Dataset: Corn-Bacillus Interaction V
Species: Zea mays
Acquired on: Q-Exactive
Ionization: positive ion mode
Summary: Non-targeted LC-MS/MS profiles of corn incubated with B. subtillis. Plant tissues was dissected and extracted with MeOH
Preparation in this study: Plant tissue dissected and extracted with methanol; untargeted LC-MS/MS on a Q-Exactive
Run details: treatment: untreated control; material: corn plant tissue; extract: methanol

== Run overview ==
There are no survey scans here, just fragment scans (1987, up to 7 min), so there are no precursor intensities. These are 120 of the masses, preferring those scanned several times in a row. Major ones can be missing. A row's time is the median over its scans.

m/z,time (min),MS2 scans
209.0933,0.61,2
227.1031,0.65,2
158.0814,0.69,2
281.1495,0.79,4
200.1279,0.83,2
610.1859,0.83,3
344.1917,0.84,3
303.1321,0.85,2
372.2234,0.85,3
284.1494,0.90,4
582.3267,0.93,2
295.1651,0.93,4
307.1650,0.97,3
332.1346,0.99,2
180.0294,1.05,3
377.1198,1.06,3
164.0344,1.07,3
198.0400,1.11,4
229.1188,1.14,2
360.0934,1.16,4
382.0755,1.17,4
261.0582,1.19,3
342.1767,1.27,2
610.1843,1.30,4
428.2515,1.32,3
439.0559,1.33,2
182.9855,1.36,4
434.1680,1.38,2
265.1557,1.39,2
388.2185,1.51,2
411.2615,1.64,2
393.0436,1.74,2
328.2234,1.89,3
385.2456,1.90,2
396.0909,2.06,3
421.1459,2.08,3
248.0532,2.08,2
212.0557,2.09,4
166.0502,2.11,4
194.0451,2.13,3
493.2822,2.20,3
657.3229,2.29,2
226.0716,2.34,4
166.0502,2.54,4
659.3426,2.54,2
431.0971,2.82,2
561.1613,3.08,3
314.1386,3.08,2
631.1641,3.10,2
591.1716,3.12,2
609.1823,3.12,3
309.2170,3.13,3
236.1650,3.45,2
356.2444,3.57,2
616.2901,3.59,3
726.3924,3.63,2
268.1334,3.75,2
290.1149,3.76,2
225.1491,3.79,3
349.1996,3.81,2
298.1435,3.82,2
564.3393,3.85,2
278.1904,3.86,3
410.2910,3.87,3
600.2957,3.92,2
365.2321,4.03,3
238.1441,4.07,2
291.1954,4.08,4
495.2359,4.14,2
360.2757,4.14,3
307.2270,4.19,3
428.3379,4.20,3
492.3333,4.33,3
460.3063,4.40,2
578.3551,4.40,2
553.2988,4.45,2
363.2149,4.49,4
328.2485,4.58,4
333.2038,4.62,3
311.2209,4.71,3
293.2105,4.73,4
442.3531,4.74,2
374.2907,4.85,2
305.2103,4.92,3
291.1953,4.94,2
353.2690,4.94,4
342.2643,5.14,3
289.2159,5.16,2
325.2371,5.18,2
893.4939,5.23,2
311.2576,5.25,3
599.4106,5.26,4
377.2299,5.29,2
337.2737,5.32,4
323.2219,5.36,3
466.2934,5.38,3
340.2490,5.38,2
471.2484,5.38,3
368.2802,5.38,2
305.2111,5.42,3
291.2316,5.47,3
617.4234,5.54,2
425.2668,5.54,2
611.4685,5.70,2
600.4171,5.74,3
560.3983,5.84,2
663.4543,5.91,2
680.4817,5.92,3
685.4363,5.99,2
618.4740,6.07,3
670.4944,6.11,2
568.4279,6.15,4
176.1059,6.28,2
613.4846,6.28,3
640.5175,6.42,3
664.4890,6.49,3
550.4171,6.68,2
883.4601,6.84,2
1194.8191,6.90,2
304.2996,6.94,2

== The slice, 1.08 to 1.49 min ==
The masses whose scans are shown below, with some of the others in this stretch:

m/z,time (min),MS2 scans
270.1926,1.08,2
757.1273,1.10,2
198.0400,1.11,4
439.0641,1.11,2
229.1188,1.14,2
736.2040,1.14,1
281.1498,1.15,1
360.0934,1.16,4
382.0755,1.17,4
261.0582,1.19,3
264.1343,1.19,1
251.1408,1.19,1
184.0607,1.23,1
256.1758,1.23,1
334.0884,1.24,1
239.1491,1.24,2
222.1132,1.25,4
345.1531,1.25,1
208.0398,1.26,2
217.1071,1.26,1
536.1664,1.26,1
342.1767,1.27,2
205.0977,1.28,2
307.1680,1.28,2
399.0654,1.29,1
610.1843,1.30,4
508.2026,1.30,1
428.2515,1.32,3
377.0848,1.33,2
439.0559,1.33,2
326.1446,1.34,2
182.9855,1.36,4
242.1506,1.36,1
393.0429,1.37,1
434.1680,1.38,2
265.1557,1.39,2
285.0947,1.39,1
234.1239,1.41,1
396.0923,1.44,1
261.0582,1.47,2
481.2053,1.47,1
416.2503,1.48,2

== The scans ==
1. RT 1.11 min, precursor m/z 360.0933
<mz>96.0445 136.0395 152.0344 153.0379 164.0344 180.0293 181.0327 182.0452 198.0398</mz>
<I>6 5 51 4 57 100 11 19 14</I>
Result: Tentatively TRIBOA-glucoside, O=C1C(OC2OC(CO)C(O)C(O)C2O)Oc2cc(O)ccc2N1O or a related isomer (C14H17NO10, [M+H]+). Confidence 0.54.
Fragment ions: 96.0445 C5H6NO+; 136.0395 C7H6NO2+; 152.0344 C7H6NO3+; 164.0344 C8H6NO3+ (loss of C6H12O7); 180.0293 C8H6NO4+ (loss of C6H12O6); 182.0452 C8H8NO4+ (loss of C6H10O6); 198.0398 C8H8NO5+ (loss of C6H10O5)

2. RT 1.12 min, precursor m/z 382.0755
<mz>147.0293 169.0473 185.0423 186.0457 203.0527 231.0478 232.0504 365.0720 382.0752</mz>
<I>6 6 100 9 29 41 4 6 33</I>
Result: Comes out with scan 1, and the two masses fit one molecule, C14H17NO10, as [M+H]+ there and [M+Na]+ here. That would make the ion C14H17NNaO10+.
Fragment ions: 147.0293 C5H7O5+; 169.0473 C6H10NaO4+; 185.0423 C6H10NaO5+ (loss of C8H7NO5); 203.0527 C6H12NaO6+ (loss of C8H5NO4); 231.0478 C7H12NaO7+ (loss of C7H5NO3); 382.0752 precursor

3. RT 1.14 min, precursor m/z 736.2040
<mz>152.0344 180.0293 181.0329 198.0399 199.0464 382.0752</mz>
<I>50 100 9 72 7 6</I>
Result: Appears at about the same time as scan 1, and together they fit one molecule, C14H17NO10, as [M+H]+ there and [2M+NH4]+ here. So this ion is probably C28H38N3O20+.
Fragment ions: 152.0344 C7H6NO3+; 180.0293 C8H6NO4+; 198.0399 C8H8NO5+

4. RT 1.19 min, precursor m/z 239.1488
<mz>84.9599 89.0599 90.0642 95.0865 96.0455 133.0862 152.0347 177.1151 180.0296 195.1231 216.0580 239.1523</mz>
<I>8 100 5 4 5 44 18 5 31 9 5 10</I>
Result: [M+H]+ of C10H22O6; best candidate, uncertain: pentaethylene glycol, OCCOCCOCCOCCOCCO. Confidence 0.52.
Fragment ions: 89.0599 C4H9O2+ (loss of C6H14O4); 95.0865 C7H11+; 133.0862 C6H13O3+ (loss of C4H10O3); 195.1231 C8H19O5+ (loss of C2H4O)
Possible structures for C10H22O6 [M+H]+ (probability): pentaethylene glycol, OCCOCCOCCOCCOCCO 0.52; something else 0.48

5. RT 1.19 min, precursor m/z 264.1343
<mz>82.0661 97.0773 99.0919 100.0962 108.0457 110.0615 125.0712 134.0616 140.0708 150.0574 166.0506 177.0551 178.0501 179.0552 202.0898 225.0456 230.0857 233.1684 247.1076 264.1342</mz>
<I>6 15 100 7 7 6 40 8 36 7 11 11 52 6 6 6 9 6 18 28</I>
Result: Ion C13H18N3O3+, likely [M+H]+ of C13H17N3O3; structure open. Confidence 0.84.
Fragment ions: 82.0661 C5H8N+ (loss of C8H10N2O3); 99.0919 C5H11N2+ (loss of C8H7NO3); 125.0712 C6H9N2O+ (loss of C7H9NO2); 140.0708 C7H10NO2+ (loss of C6H8N2O); 166.0506 C8H8NO3+ (loss of C5H10N2); 177.0551 C10H9O3+ (loss of C3H9N3); 178.0501 C9H8NO3+ (loss of C4H10N2); 247.1076 C13H15N2O3+ (loss of NH3); 264.1342 precursor

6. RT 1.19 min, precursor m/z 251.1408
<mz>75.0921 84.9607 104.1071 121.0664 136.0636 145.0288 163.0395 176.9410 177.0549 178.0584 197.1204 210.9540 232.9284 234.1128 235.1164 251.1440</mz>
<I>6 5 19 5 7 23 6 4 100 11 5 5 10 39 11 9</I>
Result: [M+H]+ of C13H18N2O3; best candidate, uncertain: COc1cc(C=CC(=O)NCCCN)ccc1O. Confidence 0.52. Likely class: Cinnamic acids and derivatives.
Fragment ions: 75.0921 C3H11N2+ (loss of C10H8O3); 104.1071 C5H14NO+ (loss of C8H5NO2); 163.0395 C9H7O3+ (loss of C4H12N2); 177.0549 C10H9O3+ (loss of C3H10N2); 234.1128 C13H16NO3+ (loss of NH3)
Possible structures for C13H18N2O3 [M+H]+ (probability): COc1cc(C=CC(=O)NCCCN)ccc1O 0.52; COc1ccc(C=CC(=O)NCCCN)cc1O (in silico) 0.05; something else 0.43

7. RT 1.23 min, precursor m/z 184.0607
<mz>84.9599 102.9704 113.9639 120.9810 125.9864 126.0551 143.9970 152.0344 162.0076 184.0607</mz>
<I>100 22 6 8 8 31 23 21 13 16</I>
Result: Ion C8H10NO4+, likely [M+H]+ of C8H9NO4; structure open. Much of the strong signal is not assigned to this ion.

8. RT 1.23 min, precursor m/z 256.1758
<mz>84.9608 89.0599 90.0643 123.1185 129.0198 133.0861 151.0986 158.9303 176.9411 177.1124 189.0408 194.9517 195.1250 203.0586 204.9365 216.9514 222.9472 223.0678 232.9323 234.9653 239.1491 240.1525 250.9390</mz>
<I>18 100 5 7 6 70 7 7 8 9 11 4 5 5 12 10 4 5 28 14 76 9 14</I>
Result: Comes out with scan 4, and together they fit one molecule, C10H22O6, as [M+H]+ there and [M+NH4]+ here. [M+NH4]+ of C10H22O6, probably pentaethylene glycol, OCCOCCOCCOCCOCCO. Confidence 0.80. Likely class: Organooxygen compounds.
Fragment ions: 89.0599 C4H9O2+ (piece *CCOCCO); 133.0861 C6H13O3+ (piece *CCOCCOCCO); 177.1124 C8H17O4+ (piece *CCOCCOCCOCCO); 239.1491 C10H23O6+ (loss of NH3)
Possible structures for C10H22O6 [M+NH4]+ (probability): pentaethylene glycol, OCCOCCOCCOCCOCCO 0.80; something else 0.20

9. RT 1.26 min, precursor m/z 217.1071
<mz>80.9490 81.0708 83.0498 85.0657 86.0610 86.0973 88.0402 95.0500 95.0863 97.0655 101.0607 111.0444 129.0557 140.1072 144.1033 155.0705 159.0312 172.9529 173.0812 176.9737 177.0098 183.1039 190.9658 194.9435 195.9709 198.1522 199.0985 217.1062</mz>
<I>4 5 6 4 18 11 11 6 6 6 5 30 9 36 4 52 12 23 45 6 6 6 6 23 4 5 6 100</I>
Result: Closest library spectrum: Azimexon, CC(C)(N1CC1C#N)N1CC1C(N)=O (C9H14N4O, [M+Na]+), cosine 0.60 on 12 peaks; too weak to name it. Formula: undetermined. By mass alone: 129.0557 C6H9O3+, 111.0444 C6H7O2+, 101.0607 C5H9O2+, 97.0655 C6H9O+, 95.0863 C7H11+, 95.0500 C6H7O+, 86.0973 C5H12N+, 86.0610 C4H8NO+, 85.0657 C5H9O+, 83.0498 C5H7O+, 81.0708 C6H9+. Possible markers: 86.0973 (leucine or isoleucine immonium).

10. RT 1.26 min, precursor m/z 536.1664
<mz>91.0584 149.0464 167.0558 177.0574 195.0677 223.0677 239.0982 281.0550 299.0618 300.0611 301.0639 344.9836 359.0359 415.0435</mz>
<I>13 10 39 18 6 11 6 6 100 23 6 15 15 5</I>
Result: Likely siloxane background ion. Confidence 0.95.

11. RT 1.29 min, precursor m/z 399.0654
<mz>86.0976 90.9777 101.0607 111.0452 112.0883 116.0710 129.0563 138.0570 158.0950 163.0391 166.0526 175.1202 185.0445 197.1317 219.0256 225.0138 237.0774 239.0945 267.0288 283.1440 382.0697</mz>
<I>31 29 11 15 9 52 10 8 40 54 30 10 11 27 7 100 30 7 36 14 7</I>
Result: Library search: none. Formula: undetermined. By mass alone: 116.0710 C5H10NO2+, 101.0607 C5H9O2+.

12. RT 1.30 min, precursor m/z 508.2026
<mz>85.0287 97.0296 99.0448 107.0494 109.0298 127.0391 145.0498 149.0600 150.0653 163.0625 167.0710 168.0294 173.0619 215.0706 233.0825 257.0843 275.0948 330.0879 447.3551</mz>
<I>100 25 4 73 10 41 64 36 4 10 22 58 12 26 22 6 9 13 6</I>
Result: Composition C21H34NO13+; not identified further. Confidence 1.00. Likely class: Organooxygen compounds.
Fragment ions: 85.0287 C4H5O2+; 99.0448 C5H7O2+; 107.0494 C7H7O+; 127.0391 C6H7O3+; 145.0498 C6H9O4+; 149.0600 C9H9O2+; 163.0625 C9H9NO2+•; 167.0710 C9H11O3+; 168.0294 C7H6NO4+; 215.0706 C13H11O3+; 233.0825 C16H11NO+•

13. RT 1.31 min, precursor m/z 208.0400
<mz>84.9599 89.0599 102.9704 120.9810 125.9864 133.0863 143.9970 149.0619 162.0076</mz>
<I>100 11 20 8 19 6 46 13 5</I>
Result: Reads as calcium adduct ion (CaC7H10N3O2+). Confidence 0.80.

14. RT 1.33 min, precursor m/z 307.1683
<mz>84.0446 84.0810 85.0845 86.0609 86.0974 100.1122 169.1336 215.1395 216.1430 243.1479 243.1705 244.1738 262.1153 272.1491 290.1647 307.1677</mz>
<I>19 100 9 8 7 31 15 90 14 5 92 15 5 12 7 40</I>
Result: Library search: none. Ranked ion formulas (unconfirmed): C13H27N2O4S+ 0.75. Top candidate: [M+H]+ of C13H26N2O4S. Under C13H27N2O4S+: fragment formulas: 243.1705 C12H23N2O3+, 215.1395 C10H19N2O3+, 169.1336 C9H17N2O+, 100.1122 C6H14N+, 86.0974 C5H12N+, 86.0609 C4H8NO+, 84.0810 C5H10N+, 84.0446 C4H6NO+.

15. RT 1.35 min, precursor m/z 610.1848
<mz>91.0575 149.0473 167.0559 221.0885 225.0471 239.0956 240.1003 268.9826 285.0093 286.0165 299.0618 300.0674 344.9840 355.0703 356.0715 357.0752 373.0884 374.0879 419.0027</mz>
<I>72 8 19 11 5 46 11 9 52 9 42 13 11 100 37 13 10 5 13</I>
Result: Likely siloxane background ion. Confidence 0.95.

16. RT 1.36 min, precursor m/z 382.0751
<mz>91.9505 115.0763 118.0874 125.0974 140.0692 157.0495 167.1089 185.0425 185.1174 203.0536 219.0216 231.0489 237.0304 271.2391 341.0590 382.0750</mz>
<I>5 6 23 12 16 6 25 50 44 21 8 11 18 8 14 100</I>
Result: This mass peaks at the same time as that of scan 1, and together they fit one molecule, C14H17NO10, as [M+H]+ there and [M+Na]+ here. That would make the ion C14H17NNaO10+.

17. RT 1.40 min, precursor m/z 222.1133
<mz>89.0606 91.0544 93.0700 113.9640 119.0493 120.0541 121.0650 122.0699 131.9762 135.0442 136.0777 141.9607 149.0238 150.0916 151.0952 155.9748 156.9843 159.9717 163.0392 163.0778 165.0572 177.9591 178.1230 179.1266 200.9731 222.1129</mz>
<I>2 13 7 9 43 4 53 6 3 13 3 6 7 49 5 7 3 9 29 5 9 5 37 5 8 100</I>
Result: Ion C12H16NO3+, likely [M+H]+ of C12H15NO3; structure open. A better scan would help confirm this. Confidence 0.80.
Fragment ions: 91.0544 C7H7+ (loss of C5H9NO3); 93.0700 C7H9+ (loss of C5H7NO3); 119.0493 C8H7O+ (loss of C4H9NO2); 121.0650 C8H9O+ (loss of C4H7NO2); 135.0442 C8H7O2+ (loss of C4H9NO); 149.0238 C8H5O3+ (loss of C4H11N); 150.0916 C9H12NO+ (loss of C3H4O2); 163.0392 C9H7O3+ (loss of C3H9N); 178.1230 C11H16NO+ (loss of CO2); 222.1129 precursor

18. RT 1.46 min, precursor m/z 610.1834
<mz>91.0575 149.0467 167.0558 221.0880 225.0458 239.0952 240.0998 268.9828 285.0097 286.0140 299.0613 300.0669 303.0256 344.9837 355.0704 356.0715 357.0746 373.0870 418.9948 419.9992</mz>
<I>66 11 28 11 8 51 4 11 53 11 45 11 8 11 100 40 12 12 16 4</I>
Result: Likely siloxane background ion. Confidence 0.95.

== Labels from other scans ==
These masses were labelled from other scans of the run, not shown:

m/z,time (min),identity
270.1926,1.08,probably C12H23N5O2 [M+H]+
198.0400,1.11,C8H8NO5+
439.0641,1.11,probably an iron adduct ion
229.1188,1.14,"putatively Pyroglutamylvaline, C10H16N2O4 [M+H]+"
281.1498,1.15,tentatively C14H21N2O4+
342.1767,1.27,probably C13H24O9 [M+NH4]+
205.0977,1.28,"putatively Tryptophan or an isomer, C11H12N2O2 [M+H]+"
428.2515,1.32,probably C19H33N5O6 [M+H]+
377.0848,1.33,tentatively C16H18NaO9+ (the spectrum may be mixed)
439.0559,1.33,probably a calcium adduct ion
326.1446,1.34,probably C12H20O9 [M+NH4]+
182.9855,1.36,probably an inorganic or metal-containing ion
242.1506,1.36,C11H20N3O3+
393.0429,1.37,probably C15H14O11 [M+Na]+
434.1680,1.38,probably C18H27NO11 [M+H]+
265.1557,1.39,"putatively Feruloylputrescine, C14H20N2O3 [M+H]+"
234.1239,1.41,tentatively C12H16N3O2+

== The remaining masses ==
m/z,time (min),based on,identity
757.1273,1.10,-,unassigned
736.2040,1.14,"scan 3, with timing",probably [2M+NH4]+ of the molecule that gives 360.0934 (tentatively TRIBOA-glucoside or an isomer)
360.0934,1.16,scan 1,"tentatively TRIBOA-glucoside or an isomer, C14H17NO10 [M+H]+"
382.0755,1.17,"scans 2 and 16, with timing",probably [M+Na]+ of the molecule that gives 360.0934 (tentatively TRIBOA-glucoside or an isomer)
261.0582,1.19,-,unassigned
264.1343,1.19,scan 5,probably C13H17N3O3 [M+H]+
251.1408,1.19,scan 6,"tentatively COc1cc(C=CC(=O)NCCCN)ccc1O, C13H18N2O3 [M+H]+"
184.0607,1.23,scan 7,probably C8H9NO4 [M+H]+ (the spectrum may be mixed)
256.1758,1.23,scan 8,"likely pentaethylene glycol, C10H22O6 [M+NH4]+, usually a lab contaminant"
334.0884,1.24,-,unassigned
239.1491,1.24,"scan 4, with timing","probably [M+H]+ of the molecule that gives 256.1758 (likely pentaethylene glycol), usually a lab contaminant"
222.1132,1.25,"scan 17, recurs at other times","probably C12H15NO3 [M+H]+ (perhaps background, or a peak's tail)"
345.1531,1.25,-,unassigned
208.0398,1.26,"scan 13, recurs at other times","probably a calcium adduct ion (perhaps background, or a peak's tail)"
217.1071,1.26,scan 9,unassigned
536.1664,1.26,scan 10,probably a siloxane background ion
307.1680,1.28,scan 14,unassigned
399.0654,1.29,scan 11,unassigned
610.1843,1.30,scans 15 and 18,probably a siloxane background ion
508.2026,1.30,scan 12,C21H34NO13+
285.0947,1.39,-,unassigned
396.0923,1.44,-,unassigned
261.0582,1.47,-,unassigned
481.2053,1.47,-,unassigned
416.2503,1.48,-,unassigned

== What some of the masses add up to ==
- At 1.16 min, 3 masses probably come from one molecule, tentatively TRIBOA-glucoside or an isomer (C14H17NO10): 360.0934 [M+H]+, 382.0755 [M+Na]+ and 736.2040 [2M+NH4]+.
- At 1.23 min, 2 masses probably come from one molecule, likely pentaethylene glycol (C10H22O6), usually a lab contaminant: 256.1758 [M+NH4]+ and 239.1491 [M+H]+.